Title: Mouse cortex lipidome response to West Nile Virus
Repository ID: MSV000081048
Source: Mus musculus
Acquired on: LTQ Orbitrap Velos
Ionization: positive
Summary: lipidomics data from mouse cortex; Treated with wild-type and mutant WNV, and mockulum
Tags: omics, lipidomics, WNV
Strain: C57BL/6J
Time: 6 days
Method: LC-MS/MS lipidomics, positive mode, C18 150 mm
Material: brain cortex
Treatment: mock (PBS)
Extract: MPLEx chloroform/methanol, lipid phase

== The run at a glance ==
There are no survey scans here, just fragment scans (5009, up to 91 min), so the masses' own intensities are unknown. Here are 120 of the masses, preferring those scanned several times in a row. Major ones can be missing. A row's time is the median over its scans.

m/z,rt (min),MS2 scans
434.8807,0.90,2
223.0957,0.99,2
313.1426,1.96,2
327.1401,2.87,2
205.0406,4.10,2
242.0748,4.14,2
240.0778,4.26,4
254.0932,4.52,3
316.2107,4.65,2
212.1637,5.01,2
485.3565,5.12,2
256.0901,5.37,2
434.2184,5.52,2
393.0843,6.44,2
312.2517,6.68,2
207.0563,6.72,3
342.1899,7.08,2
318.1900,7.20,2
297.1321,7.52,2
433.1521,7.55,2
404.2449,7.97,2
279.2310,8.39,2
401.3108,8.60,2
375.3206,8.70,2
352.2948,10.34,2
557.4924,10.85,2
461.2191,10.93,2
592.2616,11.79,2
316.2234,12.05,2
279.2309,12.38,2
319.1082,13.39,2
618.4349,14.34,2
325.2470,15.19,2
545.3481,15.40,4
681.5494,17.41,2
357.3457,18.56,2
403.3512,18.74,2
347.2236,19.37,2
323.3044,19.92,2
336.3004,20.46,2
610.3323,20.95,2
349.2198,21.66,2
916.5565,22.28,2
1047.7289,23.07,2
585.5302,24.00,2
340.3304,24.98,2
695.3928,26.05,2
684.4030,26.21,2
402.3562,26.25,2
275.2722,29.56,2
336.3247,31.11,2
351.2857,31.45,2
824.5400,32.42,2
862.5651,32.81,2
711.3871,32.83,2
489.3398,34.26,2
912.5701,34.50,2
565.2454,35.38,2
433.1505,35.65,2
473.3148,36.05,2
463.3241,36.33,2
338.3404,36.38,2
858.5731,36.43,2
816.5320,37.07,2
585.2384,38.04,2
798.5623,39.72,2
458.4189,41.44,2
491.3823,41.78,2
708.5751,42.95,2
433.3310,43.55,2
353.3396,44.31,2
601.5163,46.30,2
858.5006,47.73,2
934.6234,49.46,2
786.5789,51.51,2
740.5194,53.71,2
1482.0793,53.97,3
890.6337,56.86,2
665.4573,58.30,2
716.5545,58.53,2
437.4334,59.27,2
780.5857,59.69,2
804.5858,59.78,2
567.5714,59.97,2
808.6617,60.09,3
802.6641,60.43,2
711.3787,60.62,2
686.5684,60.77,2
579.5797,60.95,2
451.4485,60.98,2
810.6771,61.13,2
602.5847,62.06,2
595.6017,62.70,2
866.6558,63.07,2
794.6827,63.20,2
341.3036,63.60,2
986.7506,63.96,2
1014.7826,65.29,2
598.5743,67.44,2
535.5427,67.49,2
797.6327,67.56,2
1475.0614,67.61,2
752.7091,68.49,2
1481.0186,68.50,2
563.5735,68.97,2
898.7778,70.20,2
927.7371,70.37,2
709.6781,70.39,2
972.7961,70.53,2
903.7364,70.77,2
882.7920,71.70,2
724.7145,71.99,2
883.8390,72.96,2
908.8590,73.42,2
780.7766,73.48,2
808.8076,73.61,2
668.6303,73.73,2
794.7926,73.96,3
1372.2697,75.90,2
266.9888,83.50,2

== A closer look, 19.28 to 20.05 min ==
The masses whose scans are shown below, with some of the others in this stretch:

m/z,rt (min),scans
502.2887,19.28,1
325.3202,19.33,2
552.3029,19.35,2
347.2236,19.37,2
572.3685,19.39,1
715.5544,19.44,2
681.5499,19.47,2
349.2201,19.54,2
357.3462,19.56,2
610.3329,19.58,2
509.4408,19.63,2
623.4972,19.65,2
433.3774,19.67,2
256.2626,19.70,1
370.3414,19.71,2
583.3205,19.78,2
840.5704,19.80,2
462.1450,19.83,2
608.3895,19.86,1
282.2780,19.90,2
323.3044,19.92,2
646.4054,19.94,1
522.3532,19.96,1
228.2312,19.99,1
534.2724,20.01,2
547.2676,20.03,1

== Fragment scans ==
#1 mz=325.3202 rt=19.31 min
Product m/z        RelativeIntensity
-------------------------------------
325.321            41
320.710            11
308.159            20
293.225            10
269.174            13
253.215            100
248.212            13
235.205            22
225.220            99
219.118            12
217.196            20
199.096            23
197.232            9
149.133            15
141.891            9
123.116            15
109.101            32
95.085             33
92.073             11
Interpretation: Ion formula probably C20H41N2O+. A better scan would help confirm this.

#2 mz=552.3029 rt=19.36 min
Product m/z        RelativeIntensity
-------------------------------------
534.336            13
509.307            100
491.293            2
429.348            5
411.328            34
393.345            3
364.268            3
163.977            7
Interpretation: Ion formula C27H48NNaO7P+; adduct and structure open. A better scan would help confirm this. Some main peaks are unassigned, so the spectrum may be mixed.

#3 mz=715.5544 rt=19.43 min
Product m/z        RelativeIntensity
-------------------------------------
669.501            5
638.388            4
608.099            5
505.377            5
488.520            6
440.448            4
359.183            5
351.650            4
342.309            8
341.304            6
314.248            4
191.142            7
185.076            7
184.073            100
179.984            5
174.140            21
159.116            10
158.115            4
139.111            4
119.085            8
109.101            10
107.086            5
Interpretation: Fragments with one fitting formula: 159.116 C12H15+, 119.085 C9H11+, 109.101 C8H13+.

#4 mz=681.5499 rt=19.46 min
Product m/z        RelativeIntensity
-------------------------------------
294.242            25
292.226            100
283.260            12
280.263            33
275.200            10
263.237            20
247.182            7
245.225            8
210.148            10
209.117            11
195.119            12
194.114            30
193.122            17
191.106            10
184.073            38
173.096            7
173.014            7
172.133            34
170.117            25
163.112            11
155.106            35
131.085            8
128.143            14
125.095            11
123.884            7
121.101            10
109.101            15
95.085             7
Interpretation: Fragments with one fitting formula: 172.133 C9H18NO2+, 170.117 C9H16NO2+, 163.112 C11H15O+, 131.085 C10H11+, 128.143 C8H18N+, 121.101 C9H13+, 109.101 C8H13+, 95.085 C7H11+.

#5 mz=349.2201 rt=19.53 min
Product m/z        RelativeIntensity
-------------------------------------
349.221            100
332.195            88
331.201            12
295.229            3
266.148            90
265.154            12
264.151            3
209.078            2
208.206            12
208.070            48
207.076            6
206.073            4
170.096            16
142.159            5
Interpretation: Ranked ion formulas (unconfirmed): C16H30N4NaO3+, score 0.28. Mass differences fit NH3 to 332.195. Fragments with one fitting formula: 142.159 C9H20N+.

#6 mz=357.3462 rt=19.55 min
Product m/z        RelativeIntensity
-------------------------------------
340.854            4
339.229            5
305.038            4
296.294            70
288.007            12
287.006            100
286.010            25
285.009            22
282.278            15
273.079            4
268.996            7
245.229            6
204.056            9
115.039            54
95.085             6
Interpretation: Ion formula probably C21H45N2O2+. Some main peaks are unassigned, so the spectrum may be mixed.

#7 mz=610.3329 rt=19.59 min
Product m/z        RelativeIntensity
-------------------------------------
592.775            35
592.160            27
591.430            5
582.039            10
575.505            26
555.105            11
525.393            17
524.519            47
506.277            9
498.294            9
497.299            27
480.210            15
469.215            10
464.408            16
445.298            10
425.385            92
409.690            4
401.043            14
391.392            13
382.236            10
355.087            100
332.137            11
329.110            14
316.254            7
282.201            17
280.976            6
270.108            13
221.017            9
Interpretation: Likely siloxane background ion. A better scan would help confirm this. Confidence 0.93.

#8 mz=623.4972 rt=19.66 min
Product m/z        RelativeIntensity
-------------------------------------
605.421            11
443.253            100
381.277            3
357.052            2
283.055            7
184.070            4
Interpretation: Ion formula probably C36H67N2O6+. Another ion of the same compound would help confirm this. Some main peaks are unassigned, so the spectrum may be mixed.

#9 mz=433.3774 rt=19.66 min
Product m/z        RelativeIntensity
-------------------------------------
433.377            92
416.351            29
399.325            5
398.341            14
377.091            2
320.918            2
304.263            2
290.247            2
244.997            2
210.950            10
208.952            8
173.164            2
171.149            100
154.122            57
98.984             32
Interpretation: Ion formula probably C27H49N2O2+. Confidence 0.89.
Annotated peaks: 433.377 C27H49N2O2+ (precursor); 416.351 C27H46NO2+ (loss of NH3); 398.341 C27H44NO+ (loss of H2O + NH3); 171.149 C9H19N2O+; 154.122 C9H16NO+

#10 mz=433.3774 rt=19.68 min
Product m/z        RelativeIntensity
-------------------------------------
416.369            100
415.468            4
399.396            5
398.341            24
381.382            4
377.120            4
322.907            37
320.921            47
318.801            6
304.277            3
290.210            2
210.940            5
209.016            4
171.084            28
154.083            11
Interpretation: Ion formula probably C27H49N2O2+. A better scan would help confirm this. Some main peaks are unassigned, so the spectrum may be mixed.

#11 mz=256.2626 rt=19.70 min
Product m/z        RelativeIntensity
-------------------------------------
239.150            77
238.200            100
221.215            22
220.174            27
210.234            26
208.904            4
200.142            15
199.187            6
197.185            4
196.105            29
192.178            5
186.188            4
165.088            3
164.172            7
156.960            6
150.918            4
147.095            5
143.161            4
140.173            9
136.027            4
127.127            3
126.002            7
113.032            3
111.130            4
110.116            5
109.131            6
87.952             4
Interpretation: Ion formula probably C16H34NO+. A better scan would help confirm this.

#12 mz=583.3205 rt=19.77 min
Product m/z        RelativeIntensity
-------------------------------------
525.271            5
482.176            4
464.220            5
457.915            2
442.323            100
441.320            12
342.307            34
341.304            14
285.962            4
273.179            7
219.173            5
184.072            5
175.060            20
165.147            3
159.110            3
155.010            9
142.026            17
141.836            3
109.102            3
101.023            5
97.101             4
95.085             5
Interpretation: Ion C27H52O11P+, likely [M+H]+ of C27H51O11P; structure open.

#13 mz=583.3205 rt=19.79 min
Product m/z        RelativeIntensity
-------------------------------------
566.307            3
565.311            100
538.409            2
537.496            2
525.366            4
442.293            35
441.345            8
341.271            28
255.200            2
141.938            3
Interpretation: Ion C27H52O11P+, likely [M+H]+ of C27H51O11P; structure open. A better scan would help confirm this. Confidence 0.74.
Chance of each structure for C27H51O11P [M+H]+: CCCCCCCCCCCCCCCCCC(=O)OCC(COP(=O)(O)OCCO)OC(=O)CCC(=O)O (in silico): 11%; none of these: 89%
Annotated peaks: 565.311 C27H50O10P+ (loss of H2O); 442.293 C24H42O7+•

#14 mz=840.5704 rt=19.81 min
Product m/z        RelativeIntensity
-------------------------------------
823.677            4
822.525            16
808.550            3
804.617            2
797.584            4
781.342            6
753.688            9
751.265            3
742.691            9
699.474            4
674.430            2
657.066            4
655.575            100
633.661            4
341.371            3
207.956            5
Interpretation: Probably PS 40:4, C46H82NO10P, as [M+H]+. Confidence 0.74.

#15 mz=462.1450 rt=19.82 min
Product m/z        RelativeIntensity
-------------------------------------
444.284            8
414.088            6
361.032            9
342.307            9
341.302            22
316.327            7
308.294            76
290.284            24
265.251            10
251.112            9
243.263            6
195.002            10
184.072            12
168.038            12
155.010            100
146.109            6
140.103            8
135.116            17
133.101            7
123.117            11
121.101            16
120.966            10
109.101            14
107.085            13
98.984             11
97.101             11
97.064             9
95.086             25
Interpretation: Ion formula probably C22H30ClNNaO4S+. Confidence 0.56.
Chance of each structure for C22H30ClNO4S [M+Na]+: Cc1cc(Cl)ccc1S(=O)(=O)NCC1C2CCC(CC2)C1C=CCCCC(=O)O: 39%; none of these: 61%
Annotated peaks: 195.002 C10H8ClS+; 184.072 C10H11NNaO+; 135.116 C10H15+; 133.101 C10H13+; 123.117 C9H15+; 121.101 C9H13+; 120.966 CH3ClNaO3+; 109.101 C8H13+; 107.085 C8H11+; 97.101 C7H13+; 97.064 C6H9O+; 95.086 C7H11+

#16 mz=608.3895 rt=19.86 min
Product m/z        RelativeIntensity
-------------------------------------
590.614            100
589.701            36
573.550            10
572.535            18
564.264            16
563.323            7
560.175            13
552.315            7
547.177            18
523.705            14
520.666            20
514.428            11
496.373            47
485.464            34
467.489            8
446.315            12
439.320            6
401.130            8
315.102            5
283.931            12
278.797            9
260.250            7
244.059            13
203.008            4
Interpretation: Ion formula C30H59NO9P+; adduct and structure open. A better scan would help confirm this.

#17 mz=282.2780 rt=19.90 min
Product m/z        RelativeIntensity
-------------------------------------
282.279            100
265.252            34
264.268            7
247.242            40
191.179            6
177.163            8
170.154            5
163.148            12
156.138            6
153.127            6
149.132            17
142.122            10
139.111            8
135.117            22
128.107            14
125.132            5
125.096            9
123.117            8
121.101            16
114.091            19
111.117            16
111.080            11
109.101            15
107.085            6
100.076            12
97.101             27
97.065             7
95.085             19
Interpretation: A weak lead: FA 18:1 amide, C18H35NO, [M+H]+. Confidence 0.53.
Annotated peaks: 282.279 C18H36NO+ (precursor); 265.252 C18H33O+ (loss of NH3); 264.268 C18H34N+ (loss of H2O); 247.242 C18H31+ (loss of H2O + NH3); 170.154 C10H20NO+ (loss of C8H16); 156.138 C9H18NO+ (loss of C9H18); 153.127 C10H17O+ (loss of C8H19N); 149.132 C11H17+; 142.122 C8H16NO+ (loss of C10H20); 139.111 C9H15O+ (loss of C9H21N); 135.117 C10H15+; 128.107 C7H14NO+ (loss of C11H22); 125.132 C9H17+ (loss of C9H19NO); 125.096 C8H13O+ (loss of C10H23N); 123.117 C9H15+ (loss of C9H21NO); 121.101 C9H13+; 114.091 C6H12NO+ (loss of C12H24); 111.117 C8H15+ (loss of C10H21NO); 111.080 C7H11O+ (loss of C11H25N); 109.101 C8H13+ (loss of C10H23NO); 107.085 C8H11+; 100.076 C5H10NO+ (loss of C13H26); 97.101 C7H13+ (loss of C11H23NO); 97.065 C6H9O+ (loss of C12H27N); 95.085 C7H11+ (loss of C11H25NO)

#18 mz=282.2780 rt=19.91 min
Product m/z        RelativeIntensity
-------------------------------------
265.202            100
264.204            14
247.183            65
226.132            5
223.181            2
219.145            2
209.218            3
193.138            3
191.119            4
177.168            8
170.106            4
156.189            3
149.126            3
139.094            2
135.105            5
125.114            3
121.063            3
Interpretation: Ion formula probably C18H36NO+. Some main peaks are unassigned, so the spectrum may be mixed.

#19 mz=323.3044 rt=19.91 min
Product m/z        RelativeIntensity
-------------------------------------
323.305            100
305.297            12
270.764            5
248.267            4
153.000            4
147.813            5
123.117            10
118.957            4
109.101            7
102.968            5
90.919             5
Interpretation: Ion formula probably C20H39N2O+.

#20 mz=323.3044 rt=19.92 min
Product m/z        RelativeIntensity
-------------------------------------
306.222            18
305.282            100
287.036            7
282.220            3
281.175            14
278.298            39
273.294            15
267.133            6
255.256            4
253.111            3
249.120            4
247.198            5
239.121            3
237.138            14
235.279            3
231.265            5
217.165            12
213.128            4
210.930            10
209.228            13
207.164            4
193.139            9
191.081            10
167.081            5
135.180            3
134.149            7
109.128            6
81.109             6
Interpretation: Ion formula probably C20H39N2O+. A better scan would help confirm this.

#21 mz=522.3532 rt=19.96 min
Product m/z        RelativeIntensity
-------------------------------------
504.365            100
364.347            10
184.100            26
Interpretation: Ion formula probably C26H53NO7P+. Some main peaks are unassigned, so the spectrum may be mixed.

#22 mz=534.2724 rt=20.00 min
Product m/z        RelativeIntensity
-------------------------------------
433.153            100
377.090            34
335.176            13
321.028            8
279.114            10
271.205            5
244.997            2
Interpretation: Ion formula probably C34H36N3O3+. A better scan would help confirm this. Confidence 0.70.
Annotated peaks: 433.153 C28H21N2O3+ (loss of C6H15N); 377.090 C24H13N2O3+ (loss of C10H23N); 335.176 C21H23N2O2+ (loss of C13H13NO); 271.205 C19H27O+

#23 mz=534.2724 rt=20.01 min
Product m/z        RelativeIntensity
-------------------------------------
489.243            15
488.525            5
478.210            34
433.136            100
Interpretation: Ion formula probably C34H36N3O3+. A better scan would help confirm this. Some main peaks are unassigned, so the spectrum may be mixed.

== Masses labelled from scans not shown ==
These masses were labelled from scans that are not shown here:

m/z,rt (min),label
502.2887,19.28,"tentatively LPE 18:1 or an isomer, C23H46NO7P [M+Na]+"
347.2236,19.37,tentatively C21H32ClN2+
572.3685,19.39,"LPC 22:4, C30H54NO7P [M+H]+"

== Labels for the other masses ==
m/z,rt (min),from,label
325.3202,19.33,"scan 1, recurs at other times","tentatively C20H41N2O+ (perhaps background, or a peak's tail)"
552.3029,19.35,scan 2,probably C27H48NNaO7P+ (the spectrum may be mixed)
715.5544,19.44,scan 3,unlabelled
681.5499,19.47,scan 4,unlabelled
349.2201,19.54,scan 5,unlabelled
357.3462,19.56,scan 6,tentatively C21H45N2O2+ (the spectrum may be mixed)
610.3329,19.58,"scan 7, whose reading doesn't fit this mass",unlabelled
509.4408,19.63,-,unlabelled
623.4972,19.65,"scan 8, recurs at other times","tentatively C36H67N2O6+ (the spectrum may be mixed) (perhaps background, or a peak's tail)"
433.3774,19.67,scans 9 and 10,tentatively C27H49N2O2+
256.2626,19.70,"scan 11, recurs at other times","tentatively C16H34NO+ (perhaps background, or a peak's tail)"
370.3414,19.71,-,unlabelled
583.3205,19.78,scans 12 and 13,probably C27H51O11P [M+H]+
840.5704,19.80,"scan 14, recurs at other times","likely PS 40:4, C46H82NO10P [M+H]+ (perhaps background, or a peak's tail)"
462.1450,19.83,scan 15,tentatively C22H30ClNNaO4S+
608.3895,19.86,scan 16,probably C30H59NO9P+
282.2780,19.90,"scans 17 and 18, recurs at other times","tentatively FA 18:1 amide, C18H35NO [M+H]+, usually a lab contaminant (perhaps background, or a peak's tail)"
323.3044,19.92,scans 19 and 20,tentatively C20H39N2O+
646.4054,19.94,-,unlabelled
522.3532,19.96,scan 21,tentatively C26H53NO7P+ (the spectrum may be mixed)
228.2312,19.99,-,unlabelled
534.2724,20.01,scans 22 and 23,tentatively C34H36N3O3+
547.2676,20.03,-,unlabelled